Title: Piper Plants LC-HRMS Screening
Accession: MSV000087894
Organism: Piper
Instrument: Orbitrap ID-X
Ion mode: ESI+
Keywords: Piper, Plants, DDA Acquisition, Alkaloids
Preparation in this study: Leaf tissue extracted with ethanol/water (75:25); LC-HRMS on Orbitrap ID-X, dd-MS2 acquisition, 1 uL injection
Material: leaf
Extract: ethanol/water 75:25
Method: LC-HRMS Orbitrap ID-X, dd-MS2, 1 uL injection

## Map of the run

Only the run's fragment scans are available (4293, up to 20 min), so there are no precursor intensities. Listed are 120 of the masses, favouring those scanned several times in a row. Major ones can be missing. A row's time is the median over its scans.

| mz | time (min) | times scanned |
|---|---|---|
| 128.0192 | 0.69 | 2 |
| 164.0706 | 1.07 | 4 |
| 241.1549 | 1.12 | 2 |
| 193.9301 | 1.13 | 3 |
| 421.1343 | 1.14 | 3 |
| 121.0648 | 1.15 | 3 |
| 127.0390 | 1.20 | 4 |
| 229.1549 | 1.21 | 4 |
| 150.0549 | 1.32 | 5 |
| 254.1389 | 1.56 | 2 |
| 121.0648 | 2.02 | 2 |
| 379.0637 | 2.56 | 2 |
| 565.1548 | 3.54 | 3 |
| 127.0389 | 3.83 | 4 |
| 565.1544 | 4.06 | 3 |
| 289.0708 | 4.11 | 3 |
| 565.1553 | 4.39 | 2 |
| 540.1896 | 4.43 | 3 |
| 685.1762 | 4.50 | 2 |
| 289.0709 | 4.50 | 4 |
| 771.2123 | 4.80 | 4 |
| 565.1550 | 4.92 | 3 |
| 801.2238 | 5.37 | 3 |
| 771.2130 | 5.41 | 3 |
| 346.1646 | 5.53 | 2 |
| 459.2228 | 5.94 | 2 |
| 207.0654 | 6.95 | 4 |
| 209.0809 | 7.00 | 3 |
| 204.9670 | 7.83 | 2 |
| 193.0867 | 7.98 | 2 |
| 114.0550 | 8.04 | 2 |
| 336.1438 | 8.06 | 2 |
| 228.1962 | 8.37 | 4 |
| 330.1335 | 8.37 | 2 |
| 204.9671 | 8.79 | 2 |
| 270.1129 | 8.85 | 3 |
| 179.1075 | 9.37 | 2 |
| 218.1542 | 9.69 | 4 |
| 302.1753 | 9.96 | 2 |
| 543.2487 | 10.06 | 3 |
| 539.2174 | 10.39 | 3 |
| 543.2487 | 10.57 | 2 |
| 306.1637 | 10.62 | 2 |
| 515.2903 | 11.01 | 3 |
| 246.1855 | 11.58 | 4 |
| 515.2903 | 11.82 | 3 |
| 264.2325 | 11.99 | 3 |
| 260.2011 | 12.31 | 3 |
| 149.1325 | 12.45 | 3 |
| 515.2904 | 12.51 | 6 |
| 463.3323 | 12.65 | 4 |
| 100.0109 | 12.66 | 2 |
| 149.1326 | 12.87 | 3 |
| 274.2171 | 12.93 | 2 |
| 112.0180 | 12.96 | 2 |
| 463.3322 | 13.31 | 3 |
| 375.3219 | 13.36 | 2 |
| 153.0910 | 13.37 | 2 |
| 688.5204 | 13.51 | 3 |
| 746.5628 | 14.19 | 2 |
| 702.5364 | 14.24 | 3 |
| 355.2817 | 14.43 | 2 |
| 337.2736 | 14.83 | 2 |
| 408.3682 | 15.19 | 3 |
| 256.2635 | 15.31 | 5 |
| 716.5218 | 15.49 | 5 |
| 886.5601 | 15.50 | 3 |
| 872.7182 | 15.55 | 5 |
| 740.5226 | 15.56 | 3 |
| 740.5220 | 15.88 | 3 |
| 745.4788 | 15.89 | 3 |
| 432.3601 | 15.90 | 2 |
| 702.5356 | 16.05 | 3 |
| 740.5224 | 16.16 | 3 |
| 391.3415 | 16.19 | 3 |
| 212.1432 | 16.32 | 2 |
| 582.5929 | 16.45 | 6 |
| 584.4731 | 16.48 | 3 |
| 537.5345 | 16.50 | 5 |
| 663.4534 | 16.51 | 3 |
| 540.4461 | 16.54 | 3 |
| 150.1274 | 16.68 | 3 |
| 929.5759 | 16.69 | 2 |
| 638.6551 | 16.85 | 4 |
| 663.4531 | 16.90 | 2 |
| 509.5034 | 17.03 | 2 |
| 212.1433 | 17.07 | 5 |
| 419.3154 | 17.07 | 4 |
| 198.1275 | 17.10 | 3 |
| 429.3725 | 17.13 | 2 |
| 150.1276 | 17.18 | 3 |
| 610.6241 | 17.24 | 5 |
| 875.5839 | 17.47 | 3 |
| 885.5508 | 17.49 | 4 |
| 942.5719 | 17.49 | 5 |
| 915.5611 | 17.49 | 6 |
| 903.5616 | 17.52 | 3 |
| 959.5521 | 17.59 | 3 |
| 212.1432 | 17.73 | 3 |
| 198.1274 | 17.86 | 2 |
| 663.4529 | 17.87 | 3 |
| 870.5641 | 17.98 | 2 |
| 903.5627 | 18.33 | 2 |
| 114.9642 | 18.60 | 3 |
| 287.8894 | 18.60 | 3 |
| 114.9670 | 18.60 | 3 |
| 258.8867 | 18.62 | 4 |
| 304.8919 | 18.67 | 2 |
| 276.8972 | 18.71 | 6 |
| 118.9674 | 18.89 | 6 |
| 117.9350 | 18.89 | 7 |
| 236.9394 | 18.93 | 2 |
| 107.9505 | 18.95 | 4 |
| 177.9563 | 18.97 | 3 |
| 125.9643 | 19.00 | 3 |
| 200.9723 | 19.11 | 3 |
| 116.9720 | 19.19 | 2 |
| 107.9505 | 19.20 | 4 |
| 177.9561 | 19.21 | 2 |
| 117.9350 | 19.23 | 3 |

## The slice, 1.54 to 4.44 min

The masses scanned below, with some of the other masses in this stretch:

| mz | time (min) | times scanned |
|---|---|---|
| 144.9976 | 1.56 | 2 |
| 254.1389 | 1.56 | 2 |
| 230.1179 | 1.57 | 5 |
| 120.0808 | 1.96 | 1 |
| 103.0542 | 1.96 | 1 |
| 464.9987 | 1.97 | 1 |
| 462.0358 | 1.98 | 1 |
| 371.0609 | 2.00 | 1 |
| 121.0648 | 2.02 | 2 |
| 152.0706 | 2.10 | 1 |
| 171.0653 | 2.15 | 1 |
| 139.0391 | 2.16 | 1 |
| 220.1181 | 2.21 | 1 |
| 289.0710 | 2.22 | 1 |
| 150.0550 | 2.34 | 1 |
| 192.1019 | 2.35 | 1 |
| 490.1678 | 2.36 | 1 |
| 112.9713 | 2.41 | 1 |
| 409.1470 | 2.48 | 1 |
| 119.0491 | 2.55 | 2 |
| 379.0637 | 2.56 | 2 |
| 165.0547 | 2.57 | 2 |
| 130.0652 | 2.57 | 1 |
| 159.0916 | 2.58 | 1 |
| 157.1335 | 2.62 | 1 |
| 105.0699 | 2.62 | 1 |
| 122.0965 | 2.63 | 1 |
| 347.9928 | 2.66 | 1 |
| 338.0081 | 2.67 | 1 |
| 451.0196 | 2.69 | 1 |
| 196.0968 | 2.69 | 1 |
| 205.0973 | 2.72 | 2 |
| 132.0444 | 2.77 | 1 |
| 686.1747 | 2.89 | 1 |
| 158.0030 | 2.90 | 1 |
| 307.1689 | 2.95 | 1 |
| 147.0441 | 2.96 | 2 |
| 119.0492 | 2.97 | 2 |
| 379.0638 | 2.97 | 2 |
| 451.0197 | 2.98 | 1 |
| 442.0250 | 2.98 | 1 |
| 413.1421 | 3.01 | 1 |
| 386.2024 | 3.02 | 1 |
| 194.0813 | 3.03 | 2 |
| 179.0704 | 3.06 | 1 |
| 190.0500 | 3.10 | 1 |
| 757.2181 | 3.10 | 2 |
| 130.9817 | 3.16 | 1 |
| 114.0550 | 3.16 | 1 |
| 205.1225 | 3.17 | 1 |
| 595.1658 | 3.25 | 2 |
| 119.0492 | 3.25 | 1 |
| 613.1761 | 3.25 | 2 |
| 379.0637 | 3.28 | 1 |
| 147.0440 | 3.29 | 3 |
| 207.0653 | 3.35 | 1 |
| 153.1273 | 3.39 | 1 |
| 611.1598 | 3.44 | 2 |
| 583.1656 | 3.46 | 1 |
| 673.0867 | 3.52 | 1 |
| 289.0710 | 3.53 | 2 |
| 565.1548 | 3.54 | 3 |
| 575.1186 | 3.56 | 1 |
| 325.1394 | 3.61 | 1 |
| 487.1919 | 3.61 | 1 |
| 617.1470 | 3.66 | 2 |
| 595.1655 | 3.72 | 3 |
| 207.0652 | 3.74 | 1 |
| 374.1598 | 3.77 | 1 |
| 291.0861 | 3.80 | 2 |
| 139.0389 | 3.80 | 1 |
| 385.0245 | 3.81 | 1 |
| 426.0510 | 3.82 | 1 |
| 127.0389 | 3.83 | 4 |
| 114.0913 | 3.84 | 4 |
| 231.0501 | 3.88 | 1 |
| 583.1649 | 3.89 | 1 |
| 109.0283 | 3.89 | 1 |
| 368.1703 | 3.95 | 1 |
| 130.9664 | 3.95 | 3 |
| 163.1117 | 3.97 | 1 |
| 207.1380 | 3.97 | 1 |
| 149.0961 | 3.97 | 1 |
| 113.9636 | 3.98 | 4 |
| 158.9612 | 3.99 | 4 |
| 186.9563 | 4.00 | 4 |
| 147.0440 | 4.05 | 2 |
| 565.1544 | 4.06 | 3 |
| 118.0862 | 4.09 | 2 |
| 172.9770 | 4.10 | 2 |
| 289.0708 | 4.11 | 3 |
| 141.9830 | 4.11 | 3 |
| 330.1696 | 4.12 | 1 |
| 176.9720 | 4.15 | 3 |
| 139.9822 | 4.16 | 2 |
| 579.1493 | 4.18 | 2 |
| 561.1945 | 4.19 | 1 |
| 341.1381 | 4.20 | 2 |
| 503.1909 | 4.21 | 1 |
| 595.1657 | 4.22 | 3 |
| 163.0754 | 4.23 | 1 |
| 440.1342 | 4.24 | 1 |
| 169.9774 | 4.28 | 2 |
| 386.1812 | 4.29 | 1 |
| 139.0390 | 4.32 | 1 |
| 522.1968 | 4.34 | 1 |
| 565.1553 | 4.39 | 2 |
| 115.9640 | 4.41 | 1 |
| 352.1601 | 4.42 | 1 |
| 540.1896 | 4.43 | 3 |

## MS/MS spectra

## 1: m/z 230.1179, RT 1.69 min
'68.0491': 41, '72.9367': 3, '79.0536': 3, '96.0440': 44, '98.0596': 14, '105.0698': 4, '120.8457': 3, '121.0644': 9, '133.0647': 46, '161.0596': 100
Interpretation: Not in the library, but it fragments like Piperlotine A (COc1ccc(C=CC(=O)N2CCCC2)cc1) offset by -2.0157 = -H2. Ion C14H16NO2+, neutral C14H15NO2. The formula is firmer than the structure.
Peak assignments: 68.0491: C4H6N+; 79.0536: C6H7+; 96.0440: C5H6NO+; 98.0596: C5H8NO+; 105.0698: C8H9+; 133.0647: C9H9O+ loss of C5H7NO; 161.0596: C10H9O2+ loss of C4H7N

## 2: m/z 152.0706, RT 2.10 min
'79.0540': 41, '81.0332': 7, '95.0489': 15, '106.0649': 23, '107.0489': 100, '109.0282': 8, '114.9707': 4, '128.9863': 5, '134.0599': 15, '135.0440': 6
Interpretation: The ion is C8H10NO2+. Class: Phenols.
Ranked candidates for C8H11NO3 [M+H-H2O]+: Norepinephrine, NCC(O)c1ccc(O)c(O)c1 42%; 2-(2-amino-1-hydroxyethyl)benzene-1,4-diol, NCC(O)c1cc(O)ccc1O 3%; none of these 55%
Peak assignments: 79.0540: C6H7+ loss of C2H3NO2; 81.0332: C5H5O+ loss of C3H5NO; 95.0489: C6H7O+ loss of C2H3NO; 106.0649: C7H8N+ loss of CH2O2; 107.0489: C7H7O+ loss of CH3NO; 109.0282: C6H5O2+ loss of C2H5N; 134.0599: C8H8NO+ loss of H2O; 135.0440: C8H7O2+ loss of NH3

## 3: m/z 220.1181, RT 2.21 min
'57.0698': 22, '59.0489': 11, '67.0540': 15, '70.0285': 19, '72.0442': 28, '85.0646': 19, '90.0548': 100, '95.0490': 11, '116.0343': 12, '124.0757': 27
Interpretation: pantothenic acid, C9H17NO5, [M+H]+, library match (level 2). SMILES CC(C)(CO)C(O)C(=O)NCCC(=O)O.
Peak assignments: 57.0698: C4H9+; 59.0489: C3H7O+; 67.0540: C5H7+; 70.0285: C3H4NO+; 72.0442: C3H6NO+; 85.0646: C5H9O+; 90.0548: C3H8NO2+; 95.0490: C6H7O+; 116.0343: C4H6NO3+ (*C(=O)NCCC(=O)O); 124.0757: C7H10NO+

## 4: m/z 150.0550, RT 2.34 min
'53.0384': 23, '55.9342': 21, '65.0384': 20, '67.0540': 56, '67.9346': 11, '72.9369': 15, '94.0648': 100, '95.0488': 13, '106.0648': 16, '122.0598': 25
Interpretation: The ion is C8H8NO2+.
Peak assignments: 53.0384: C4H5+ loss of C4H3NO2; 65.0384: C5H5+ loss of C3H3NO2; 67.0540: C5H7+ loss of C3HNO2; 94.0648: C6H8N+ loss of C2O2; 95.0488: C6H7O+ loss of C2HNO; 106.0648: C7H8N+ loss of CO2; 122.0598: C7H8NO+ loss of CO

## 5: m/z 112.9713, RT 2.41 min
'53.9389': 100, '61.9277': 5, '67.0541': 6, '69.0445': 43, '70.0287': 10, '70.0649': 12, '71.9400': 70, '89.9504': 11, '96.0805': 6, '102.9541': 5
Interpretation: Not annotated.

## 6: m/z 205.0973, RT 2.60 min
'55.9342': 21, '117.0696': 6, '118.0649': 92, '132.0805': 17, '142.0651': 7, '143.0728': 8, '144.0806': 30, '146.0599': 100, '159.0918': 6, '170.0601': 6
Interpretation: Level 2: Tryptophan | C11H12N2O2 | [M+H]+ | c1cccc2c(CC(N)C(=O)O)c[nH]c12.
Peak assignments: 117.0696: C9H9+ loss of C2H4N2O2; 118.0649: C8H8N+ (*c1c[nH]c2ccccc12); 132.0805: C9H10N+ (*Cc1c[nH]c2ccccc12); 142.0651: C10H8N+ loss of CH5NO2; 144.0806: C10H10N+ loss of CH3NO2; 146.0599: C9H8NO+ loss of C2H5NO; 159.0918: C10H11N2+ tryptophan immonium; 170.0601: C11H8NO+ loss of H2O + NH3

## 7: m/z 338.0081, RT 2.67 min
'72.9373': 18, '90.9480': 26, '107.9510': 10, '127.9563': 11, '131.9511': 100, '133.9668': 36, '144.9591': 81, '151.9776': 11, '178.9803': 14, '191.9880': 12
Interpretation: Likely inorganic or metal-containing ion.

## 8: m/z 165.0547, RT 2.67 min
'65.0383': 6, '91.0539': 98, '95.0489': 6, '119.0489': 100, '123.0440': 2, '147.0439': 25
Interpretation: The ion is C9H9O3+.
Peak assignments: 65.0383: C5H5+; 91.0539: C7H7+ loss of C2H2O3; 95.0489: C6H7O+ loss of C3H2O2; 119.0489: C8H7O+ loss of CH2O2; 147.0439: C9H7O2+ loss of H2O

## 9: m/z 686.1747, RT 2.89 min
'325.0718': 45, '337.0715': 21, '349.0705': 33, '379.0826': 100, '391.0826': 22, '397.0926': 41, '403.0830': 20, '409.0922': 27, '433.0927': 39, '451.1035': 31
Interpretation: Ranked ion formulas (unconfirmed): C29H36NO16S+ 0.11.

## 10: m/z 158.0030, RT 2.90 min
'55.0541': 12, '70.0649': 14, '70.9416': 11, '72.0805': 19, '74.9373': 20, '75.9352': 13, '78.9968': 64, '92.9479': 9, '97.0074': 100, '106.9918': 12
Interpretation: Unknown.

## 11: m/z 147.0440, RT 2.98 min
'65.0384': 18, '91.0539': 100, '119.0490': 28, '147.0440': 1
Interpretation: The ion is C9H7O2+.
Peak assignments: 65.0384: C5H5+ loss of C4H2O2; 91.0539: C7H7+ loss of C2O2; 119.0490: C8H7O+ loss of CO; 147.0440: C9H7O2+ precursor

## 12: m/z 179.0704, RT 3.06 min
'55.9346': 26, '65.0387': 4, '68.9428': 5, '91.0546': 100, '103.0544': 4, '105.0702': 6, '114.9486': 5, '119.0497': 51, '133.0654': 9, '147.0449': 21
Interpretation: The ion is C10H11O3+.
Ranked candidates for C10H10O3 [M+H]+: Coniferyl aldehyde, COc1cc(C=CC=O)ccc1O 6%; CC=CC1=CC(=O)C(OC)=CC1=O (in silico) 5%; none of these 89%
Peak assignments: 65.0387: C5H5+; 91.0546: C7H7+ loss of C3H4O3; 105.0702: C8H9+ loss of C2H2O3; 119.0497: C8H7O+ loss of C2H4O2; 133.0654: C9H9O+ loss of CH2O2

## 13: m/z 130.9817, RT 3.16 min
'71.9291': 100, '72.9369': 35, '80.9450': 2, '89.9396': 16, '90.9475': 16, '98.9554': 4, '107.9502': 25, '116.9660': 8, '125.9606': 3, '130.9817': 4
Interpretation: Likely inorganic or metal-containing ion.

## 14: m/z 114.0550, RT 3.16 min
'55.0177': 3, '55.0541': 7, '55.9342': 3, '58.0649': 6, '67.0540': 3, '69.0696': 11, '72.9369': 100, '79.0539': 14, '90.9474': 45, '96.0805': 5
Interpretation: Tentative composition C5H8NO2+. Much of the strong signal is not assigned to this ion.

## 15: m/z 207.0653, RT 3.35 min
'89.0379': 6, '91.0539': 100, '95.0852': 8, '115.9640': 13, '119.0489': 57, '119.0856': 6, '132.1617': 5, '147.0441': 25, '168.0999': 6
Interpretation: The ion is C11H11O4+.
Peak assignments: 89.0379: C7H5+; 91.0539: C7H7+; 119.0489: C8H7O+ loss of C3H4O3; 119.0856: C9H11+ loss of C2O4; 147.0441: C9H7O2+ loss of C2H4O2

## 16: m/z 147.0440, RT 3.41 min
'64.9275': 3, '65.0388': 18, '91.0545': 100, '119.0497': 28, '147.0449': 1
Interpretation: The ion is C9H7O2+. May be an in-source fragment.
Peak assignments: 65.0388: C5H5+ loss of C4H2O2; 91.0545: C7H7+ loss of C2O2; 119.0497: C8H7O+ loss of CO; 147.0449: C9H7O2+ precursor

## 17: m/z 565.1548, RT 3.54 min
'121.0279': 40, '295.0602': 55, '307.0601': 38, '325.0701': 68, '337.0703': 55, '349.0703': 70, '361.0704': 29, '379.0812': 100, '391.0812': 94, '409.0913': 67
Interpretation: The ion is C26H29O14+.
Peak assignments: 121.0279: C7H5O2+; 295.0602: C17H11O5+; 307.0601: C18H11O5+; 325.0701: C18H13O6+; 337.0703: C19H13O6+

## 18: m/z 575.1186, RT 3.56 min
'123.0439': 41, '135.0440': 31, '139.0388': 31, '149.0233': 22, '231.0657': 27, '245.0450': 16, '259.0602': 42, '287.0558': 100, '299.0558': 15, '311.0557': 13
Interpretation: Likely formula C30H22O12 ([M+H]+, ion C30H23O12+).
Ranked candidates for C30H22O12 [M+H]+: O=C1Cc2c(O)cc3c(c2OC1c1ccc(O)c(O)c1)C1c2c(O)cc(O)cc2OC(c2ccc(O)c(O)c2)(O3)C1O (in silico) 6%; O=C1Cc2c(O)cc(O)c(C3C(=O)C(c4ccc(O)c(O)c4)Oc4cc(O)cc(O)c43)c2OC1c1ccc(O)c(O)c1 4%; none of these 90%
Peak assignments: 123.0439: C7H7O2+; 135.0440: C8H7O2+; 139.0388: C7H7O3+; 149.0233: C8H5O3+; 231.0657: C13H11O4+; 259.0602: C14H11O5+

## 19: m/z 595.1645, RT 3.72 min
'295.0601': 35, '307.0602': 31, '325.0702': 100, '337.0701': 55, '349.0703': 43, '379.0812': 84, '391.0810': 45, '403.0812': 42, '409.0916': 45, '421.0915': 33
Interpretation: C27H30O15, seen as [M+H]+. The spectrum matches Vicenin 2, O=c1cc(-c2ccc(O)cc2)oc2c(C3OC(CO)C(O)C(O)C3O)c(O)c(C3OC(CO)C(O)C(O)C3O)c(O)c12 (MSI level 2).
Peak assignments: 295.0601: C17H11O5+; 307.0602: C18H11O5+; 325.0702: C18H13O6+; 337.0701: C19H13O6+

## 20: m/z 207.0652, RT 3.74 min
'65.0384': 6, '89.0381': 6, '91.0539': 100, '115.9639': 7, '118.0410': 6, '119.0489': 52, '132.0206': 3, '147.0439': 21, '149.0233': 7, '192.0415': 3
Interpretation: The ion is C11H11O4+.
Peak assignments: 65.0384: C5H5+; 89.0381: C7H5+; 91.0539: C7H7+; 119.0489: C8H7O+ loss of C3H4O3; 147.0439: C9H7O2+ loss of C2H4O2; 149.0233: C8H5O3+ loss of C3H6O

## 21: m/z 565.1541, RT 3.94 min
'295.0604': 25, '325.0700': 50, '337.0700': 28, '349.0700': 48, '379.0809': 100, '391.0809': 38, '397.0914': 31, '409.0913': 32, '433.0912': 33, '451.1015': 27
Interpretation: C26H28O14, seen as [M+H]+. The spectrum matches Isoschaftoside, O=c1cc(-c2ccc(O)cc2)oc2c(C3OC(CO)C(O)C(O)C3O)c(O)c(C3OCC(O)C(O)C3O)c(O)c12 (MSI level 2).
Peak assignments: 295.0604: C17H11O5+; 325.0700: C18H13O6+; 337.0700: C19H13O6+; 397.0914: C21H17O8+; 433.0912: C24H17O8+; 451.1015: C24H19O9+

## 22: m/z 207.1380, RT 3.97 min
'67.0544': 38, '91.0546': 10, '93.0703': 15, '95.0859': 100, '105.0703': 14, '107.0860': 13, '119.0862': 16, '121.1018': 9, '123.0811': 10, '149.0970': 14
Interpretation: The ion is C13H19O2+.
Ranked candidates for C13H18O2 [M+H]+: 4-Oxo-b-ionone, CC(=O)C=CC1=C(C)C(=O)CCC1(C)C 7%; 3,5,5-trimethyl-4-[(E)-3-oxobut-1-enyl]cyclohex-2-en-1-one, CC(=O)C=CC1C(C)=CC(=O)CC1(C)C 5%; none of these 88%
Peak assignments: 67.0544: C5H7+; 91.0546: C7H7+; 93.0703: C7H9+; 95.0859: C7H11+; 105.0703: C8H9+; 107.0860: C8H11+; 119.0862: C9H11+ loss of C4H8O2; 121.1018: C9H13+ loss of C4H6O2; 123.0811: C8H11O+ loss of C5H8O

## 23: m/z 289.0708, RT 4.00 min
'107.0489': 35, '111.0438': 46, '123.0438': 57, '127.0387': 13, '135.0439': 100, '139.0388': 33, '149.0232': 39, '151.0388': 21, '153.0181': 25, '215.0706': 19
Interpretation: Likely formula C15H12O6 ([M+H]+, ion C15H13O6+).
Ranked candidates for C15H12O6 [M+H]+: 2-(3,4-dihydroxyphenyl)-2H-chromene-3,5,7-triol, OC1=Cc2c(O)cc(O)cc2OC1c1ccc(O)c(O)c1 12%; Oc1ccc2c(c1)OC1c3c(O)cc(O)cc3OC2C1O 6%; 2-(2,6-dihydroxyphenyl)-5,7-dihydroxy-4H-chromen-3-one, O=C1Cc2c(O)cc(O)cc2OC1c1c(O)cccc1O 5%; none of these 77%
Peak assignments: 107.0489: C7H7O+; 111.0438: C6H7O2+; 123.0438: C7H7O2+; 127.0387: C6H7O3+; 135.0439: C8H7O2+; 139.0388: C7H7O3+; 149.0232: C8H5O3+; 151.0388: C8H7O3+; 153.0181: C7H5O4+; 215.0706: C13H11O3+ loss of C2H2O3

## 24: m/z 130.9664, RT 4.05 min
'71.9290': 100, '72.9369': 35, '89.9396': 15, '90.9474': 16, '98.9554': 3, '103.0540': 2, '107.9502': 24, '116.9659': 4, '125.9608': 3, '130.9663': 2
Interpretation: Likely inorganic or metal-containing ion.

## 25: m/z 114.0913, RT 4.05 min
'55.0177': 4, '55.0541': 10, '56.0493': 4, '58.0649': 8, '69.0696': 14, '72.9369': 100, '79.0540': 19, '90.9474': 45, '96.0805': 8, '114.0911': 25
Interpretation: The ion is C6H12NO+. Much of the strong signal is not assigned to this ion.

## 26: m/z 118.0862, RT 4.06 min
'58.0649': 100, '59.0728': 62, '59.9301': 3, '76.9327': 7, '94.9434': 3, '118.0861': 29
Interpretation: The ion is C5H12NO2+.
Peak assignments: 58.0649: C3H8N+ loss of C2H4O2; 118.0861: C5H12NO2+ precursor

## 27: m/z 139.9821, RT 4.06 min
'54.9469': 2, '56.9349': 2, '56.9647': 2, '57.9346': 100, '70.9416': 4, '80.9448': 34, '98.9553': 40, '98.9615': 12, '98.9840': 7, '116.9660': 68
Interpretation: Likely inorganic or metal-containing ion.

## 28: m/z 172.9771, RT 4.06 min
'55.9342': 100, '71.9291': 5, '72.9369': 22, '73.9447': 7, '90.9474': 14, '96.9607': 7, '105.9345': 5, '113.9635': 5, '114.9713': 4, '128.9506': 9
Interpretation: Likely inorganic or metal-containing ion.

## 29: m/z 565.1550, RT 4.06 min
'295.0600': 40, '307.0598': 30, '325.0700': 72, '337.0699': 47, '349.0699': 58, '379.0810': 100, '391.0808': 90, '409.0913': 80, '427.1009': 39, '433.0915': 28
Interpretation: The ion is C26H29O14+. Class: Flavonoids.
Peak assignments: 295.0600: C17H11O5+; 307.0598: C18H11O5+; 325.0700: C18H13O6+; 337.0699: C19H13O6+; 427.1009: C22H19O9+; 433.0915: C24H17O8+

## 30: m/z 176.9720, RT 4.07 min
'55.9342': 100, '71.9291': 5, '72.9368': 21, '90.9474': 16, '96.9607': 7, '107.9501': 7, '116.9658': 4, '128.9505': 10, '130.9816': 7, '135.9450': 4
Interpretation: Likely inorganic or metal-containing ion.

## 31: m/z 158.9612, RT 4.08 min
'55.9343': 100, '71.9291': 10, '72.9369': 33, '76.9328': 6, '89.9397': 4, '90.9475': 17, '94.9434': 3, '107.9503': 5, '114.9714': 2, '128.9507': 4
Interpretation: Likely inorganic or metal-containing ion.

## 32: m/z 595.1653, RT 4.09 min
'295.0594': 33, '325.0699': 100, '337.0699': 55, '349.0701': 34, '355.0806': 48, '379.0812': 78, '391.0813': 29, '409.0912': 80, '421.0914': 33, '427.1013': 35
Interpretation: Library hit: Vicenin 2; C27H30O15; [M+H]+; OC1C(O)C(CO)OC(c2c(O)c(C3OC(CO)C(O)C(O)C3O)c3oc(-c4ccc(O)cc4)cc(=O)c3c2O)C1O.
Peak assignments: 295.0594: C17H11O5+; 325.0699: C18H13O6+; 337.0699: C19H13O6+; 355.0806: C19H15O7+; 427.1013: C22H19O9+

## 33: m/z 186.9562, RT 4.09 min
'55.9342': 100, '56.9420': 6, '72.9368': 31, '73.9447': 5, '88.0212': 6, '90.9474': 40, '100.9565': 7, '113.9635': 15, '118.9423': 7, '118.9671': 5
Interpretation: Likely inorganic or metal-containing ion.

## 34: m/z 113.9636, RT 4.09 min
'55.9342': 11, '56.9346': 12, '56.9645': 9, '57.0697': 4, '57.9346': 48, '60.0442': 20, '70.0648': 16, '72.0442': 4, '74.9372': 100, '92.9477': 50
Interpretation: Likely inorganic or metal-containing ion.

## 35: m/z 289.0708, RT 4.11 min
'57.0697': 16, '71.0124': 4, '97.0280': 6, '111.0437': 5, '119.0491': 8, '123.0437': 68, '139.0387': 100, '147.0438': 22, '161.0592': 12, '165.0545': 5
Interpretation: Likely formula C15H12O6 ([M+H]+, ion C15H13O6+).
Ranked candidates: O=C1C=CC(C2Oc3cc(O)cc(O)c3CC2O)=CC1=O as [M+H]+ 18%; Epigallocatechin, Oc1cc(O)c2c(c1)OC(c1cc(O)c(O)c(O)c1)C(O)C2 as [M+H-H2O]+ 5%; Oc1ccc2c(c1)OC1c3c(O)cc(O)cc3OC2C1O as [M+H]+ 3%; none of these 74%
Peak assignments: 97.0280: C5H5O2+; 111.0437: C6H7O2+; 119.0491: C8H7O+; 123.0437: C7H7O2+; 139.0387: C7H7O3+; 147.0438: C9H7O2+; 161.0592: C10H9O2+; 165.0545: C9H9O3+

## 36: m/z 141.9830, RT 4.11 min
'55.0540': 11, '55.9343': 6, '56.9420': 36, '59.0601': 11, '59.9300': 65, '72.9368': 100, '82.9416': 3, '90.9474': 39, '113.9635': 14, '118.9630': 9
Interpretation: Likely inorganic or metal-containing ion.

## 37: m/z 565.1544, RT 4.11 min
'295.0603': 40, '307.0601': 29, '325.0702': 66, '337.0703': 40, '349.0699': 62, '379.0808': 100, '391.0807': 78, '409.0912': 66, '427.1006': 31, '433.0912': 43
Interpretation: The ion is C26H29O14+. Class: Flavonoids.
Peak assignments: 295.0603: C17H11O5+; 307.0601: C18H11O5+; 325.0702: C18H13O6+; 337.0703: C19H13O6+; 427.1006: C22H19O9+; 433.0912: C24H17O8+

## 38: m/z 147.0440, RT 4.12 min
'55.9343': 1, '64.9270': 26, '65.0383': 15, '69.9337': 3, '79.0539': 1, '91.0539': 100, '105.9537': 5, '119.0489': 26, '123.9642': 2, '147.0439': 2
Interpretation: The ion is C9H7O2+.
Peak assignments: 65.0383: C5H5+ loss of C4H2O2; 91.0539: C7H7+ loss of C2O2; 119.0489: C8H7O+ loss of CO; 147.0439: C9H7O2+ precursor

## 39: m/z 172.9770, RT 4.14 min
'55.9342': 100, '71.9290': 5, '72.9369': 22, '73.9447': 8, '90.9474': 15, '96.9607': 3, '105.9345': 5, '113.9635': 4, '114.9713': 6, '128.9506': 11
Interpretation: Likely inorganic or metal-containing ion.

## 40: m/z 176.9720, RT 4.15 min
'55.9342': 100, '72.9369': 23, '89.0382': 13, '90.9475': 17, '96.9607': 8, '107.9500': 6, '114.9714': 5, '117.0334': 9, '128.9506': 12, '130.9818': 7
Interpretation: Likely inorganic or metal-containing ion.

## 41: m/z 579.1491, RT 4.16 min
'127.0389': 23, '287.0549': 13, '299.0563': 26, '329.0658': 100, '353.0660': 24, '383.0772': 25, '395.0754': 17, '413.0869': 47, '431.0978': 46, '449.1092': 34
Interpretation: Likely formula C30H26O12 ([M+H]+, ion C30H27O12+). Class: Flavonoids.
Ranked candidates for C30H26O12 [M+H]+: O=C(C=Cc1ccccc1)OC1C(c2c(O)cc3oc(-c4ccc(O)c(O)c4)cc(=O)c3c2O)OC(CO)C(O)C1O (in silico) 7%; O=C(C=Cc1ccccc1)OC1C(c2c(O)cc(O)c3c(=O)cc(-c4ccc(O)c(O)c4)oc23)OC(CO)C(O)C1O (in silico) 6%; none of these 87%
Peak assignments: 127.0389: C6H7O3+; 287.0549: C15H11O6+; 329.0658: C17H13O7+; 353.0660: C19H13O7+; 395.0754: C21H15O8+; 413.0869: C21H17O9+; 431.0978: C21H19O10+

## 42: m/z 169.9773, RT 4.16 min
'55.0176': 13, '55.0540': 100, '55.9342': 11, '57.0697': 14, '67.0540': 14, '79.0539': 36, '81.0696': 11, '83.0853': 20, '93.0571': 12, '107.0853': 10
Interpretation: No annotation.

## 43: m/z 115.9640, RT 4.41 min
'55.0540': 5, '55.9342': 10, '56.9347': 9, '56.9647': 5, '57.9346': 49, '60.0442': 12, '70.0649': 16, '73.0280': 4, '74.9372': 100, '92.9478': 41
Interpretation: Probably not a sample metabolite as such: nickel adduct ion, NiC2H4NO+.

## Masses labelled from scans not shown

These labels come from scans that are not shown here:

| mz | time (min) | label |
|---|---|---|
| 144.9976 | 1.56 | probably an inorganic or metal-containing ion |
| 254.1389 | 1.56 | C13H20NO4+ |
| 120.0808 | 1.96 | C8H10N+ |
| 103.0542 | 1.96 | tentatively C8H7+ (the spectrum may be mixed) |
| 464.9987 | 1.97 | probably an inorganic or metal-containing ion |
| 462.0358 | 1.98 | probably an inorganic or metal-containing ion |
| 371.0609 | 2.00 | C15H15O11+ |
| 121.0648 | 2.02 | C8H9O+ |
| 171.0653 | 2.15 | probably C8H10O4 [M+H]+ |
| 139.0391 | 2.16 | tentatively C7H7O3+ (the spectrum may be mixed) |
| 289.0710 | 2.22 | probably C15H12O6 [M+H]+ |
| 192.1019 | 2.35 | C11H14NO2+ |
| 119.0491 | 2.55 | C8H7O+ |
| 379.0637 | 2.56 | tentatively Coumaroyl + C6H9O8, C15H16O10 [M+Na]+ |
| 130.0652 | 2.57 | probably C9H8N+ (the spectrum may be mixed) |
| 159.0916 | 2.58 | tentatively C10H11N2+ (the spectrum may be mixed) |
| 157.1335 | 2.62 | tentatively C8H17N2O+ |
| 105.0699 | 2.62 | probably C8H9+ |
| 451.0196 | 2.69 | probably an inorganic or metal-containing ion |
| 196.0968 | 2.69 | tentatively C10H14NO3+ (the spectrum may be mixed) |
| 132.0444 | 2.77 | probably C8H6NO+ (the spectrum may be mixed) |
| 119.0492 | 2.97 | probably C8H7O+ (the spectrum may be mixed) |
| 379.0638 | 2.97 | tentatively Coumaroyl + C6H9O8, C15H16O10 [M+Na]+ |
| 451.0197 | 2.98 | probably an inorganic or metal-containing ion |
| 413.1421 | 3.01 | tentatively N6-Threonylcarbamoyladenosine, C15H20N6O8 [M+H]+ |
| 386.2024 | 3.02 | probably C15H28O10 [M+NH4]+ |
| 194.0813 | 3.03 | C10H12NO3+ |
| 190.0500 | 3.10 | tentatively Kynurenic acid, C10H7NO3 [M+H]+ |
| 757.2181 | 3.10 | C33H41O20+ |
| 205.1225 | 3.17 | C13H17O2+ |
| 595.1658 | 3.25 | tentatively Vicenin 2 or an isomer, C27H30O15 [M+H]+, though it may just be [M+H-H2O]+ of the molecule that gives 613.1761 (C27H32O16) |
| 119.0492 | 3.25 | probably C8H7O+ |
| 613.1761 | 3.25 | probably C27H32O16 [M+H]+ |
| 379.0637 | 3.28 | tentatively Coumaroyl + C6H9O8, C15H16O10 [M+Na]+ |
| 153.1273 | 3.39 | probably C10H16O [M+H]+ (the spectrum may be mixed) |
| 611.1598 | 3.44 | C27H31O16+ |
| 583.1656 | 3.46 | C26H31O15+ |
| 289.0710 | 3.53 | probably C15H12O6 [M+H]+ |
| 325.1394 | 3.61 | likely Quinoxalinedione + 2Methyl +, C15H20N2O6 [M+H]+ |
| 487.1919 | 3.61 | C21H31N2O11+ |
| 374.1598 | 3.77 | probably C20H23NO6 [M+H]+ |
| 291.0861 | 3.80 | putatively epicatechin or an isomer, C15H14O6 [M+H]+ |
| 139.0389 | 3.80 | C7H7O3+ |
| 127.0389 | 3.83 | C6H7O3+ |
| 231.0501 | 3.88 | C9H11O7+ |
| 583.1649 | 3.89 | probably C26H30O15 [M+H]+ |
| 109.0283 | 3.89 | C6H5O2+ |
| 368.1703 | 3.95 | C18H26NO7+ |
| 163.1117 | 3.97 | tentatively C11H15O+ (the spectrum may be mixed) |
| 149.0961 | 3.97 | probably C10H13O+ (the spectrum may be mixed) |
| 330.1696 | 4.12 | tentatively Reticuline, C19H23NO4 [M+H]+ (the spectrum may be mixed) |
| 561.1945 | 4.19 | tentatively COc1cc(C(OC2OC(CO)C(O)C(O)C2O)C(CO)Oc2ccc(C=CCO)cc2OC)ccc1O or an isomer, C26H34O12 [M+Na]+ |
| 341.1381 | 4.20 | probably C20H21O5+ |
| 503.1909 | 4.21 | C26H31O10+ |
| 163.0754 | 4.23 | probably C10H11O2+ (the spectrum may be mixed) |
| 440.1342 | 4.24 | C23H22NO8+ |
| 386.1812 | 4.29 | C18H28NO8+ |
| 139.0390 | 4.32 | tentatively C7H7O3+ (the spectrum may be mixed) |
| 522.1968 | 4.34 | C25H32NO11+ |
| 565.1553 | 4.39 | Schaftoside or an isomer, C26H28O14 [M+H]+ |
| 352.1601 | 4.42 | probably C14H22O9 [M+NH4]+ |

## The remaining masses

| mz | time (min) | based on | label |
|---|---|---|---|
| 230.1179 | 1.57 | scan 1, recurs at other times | C14H16NO2+ (perhaps background, or a peak's tail) |
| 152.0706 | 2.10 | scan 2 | C8H10NO2+ |
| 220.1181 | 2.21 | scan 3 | putatively pantothenic acid, C9H17NO5 [M+H]+ |
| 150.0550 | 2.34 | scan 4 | C8H8NO2+ |
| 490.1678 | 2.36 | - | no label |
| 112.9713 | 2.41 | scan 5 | no label |
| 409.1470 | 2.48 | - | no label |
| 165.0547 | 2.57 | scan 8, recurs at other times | C9H9O3+ (perhaps background, or a peak's tail) |
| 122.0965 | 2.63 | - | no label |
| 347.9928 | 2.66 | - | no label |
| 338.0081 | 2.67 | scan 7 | probably an inorganic or metal-containing ion |
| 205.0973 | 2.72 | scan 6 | putatively Tryptophan, C11H12N2O2 [M+H]+ |
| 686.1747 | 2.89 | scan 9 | no label |
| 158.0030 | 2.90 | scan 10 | no label |
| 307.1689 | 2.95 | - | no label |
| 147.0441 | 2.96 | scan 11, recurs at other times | C9H7O2+ (perhaps background, or a peak's tail) |
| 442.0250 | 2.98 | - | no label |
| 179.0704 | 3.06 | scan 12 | C10H11O3+ |
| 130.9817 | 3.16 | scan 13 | probably an inorganic or metal-containing ion |
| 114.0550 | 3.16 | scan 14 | tentatively C5H8NO2+ (the spectrum may be mixed) |
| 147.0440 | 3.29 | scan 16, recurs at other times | C9H7O2+ (perhaps background, or a peak's tail) |
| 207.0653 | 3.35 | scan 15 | C11H11O4+ |
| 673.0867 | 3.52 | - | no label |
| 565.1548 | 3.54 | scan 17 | C26H29O14+ |
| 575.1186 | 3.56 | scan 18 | probably C30H22O12 [M+H]+ |
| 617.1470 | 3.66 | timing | probably [M+Na]+ of the molecule that gives 595.1655 (putatively Vicenin 2) |
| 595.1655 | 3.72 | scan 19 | putatively Vicenin 2, C27H30O15 [M+H]+ |
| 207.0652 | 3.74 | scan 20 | C11H11O4+ |
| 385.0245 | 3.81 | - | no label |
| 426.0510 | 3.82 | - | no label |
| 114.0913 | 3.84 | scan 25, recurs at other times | probably C6H12NO+ (the spectrum may be mixed) (perhaps background, or a peak's tail) |
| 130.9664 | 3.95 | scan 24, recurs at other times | probably an inorganic or metal-containing ion (perhaps background, or a peak's tail) |
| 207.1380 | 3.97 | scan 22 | C13H19O2+ |
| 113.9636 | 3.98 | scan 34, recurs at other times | probably an inorganic or metal-containing ion (perhaps background, or a peak's tail) |
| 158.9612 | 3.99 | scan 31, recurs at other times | probably an inorganic or metal-containing ion (perhaps background, or a peak's tail) |
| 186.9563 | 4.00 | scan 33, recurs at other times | probably an inorganic or metal-containing ion (perhaps background, or a peak's tail) |
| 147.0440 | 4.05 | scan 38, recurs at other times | C9H7O2+ (perhaps background, or a peak's tail) |
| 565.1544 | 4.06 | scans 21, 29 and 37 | putatively Isoschaftoside, C26H28O14 [M+H]+ |
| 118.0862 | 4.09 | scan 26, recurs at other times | C5H12NO2+ (perhaps background, or a peak's tail) |
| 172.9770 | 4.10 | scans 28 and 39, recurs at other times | probably an inorganic or metal-containing ion (perhaps background, or a peak's tail) |
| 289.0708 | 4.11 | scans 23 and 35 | probably C15H12O6 [M+H]+ |
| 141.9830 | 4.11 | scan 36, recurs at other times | probably an inorganic or metal-containing ion (perhaps background, or a peak's tail) |
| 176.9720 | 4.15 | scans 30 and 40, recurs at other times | probably an inorganic or metal-containing ion (perhaps background, or a peak's tail) |
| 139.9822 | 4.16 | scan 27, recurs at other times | probably an inorganic or metal-containing ion (perhaps background, or a peak's tail) |
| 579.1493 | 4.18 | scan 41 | probably C30H26O12 [M+H]+ |
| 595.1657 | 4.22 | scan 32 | putatively Vicenin 2, C27H30O15 [M+H]+ |
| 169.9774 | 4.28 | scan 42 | no label |
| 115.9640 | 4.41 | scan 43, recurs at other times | probably a nickel adduct ion (perhaps background, or a peak's tail) |
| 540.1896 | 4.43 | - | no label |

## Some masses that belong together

- At 3.72 min, 2 masses probably come from one molecule, putatively Vicenin 2 (C27H30O15): 595.1655 [M+H]+ and 617.1470 [M+Na]+.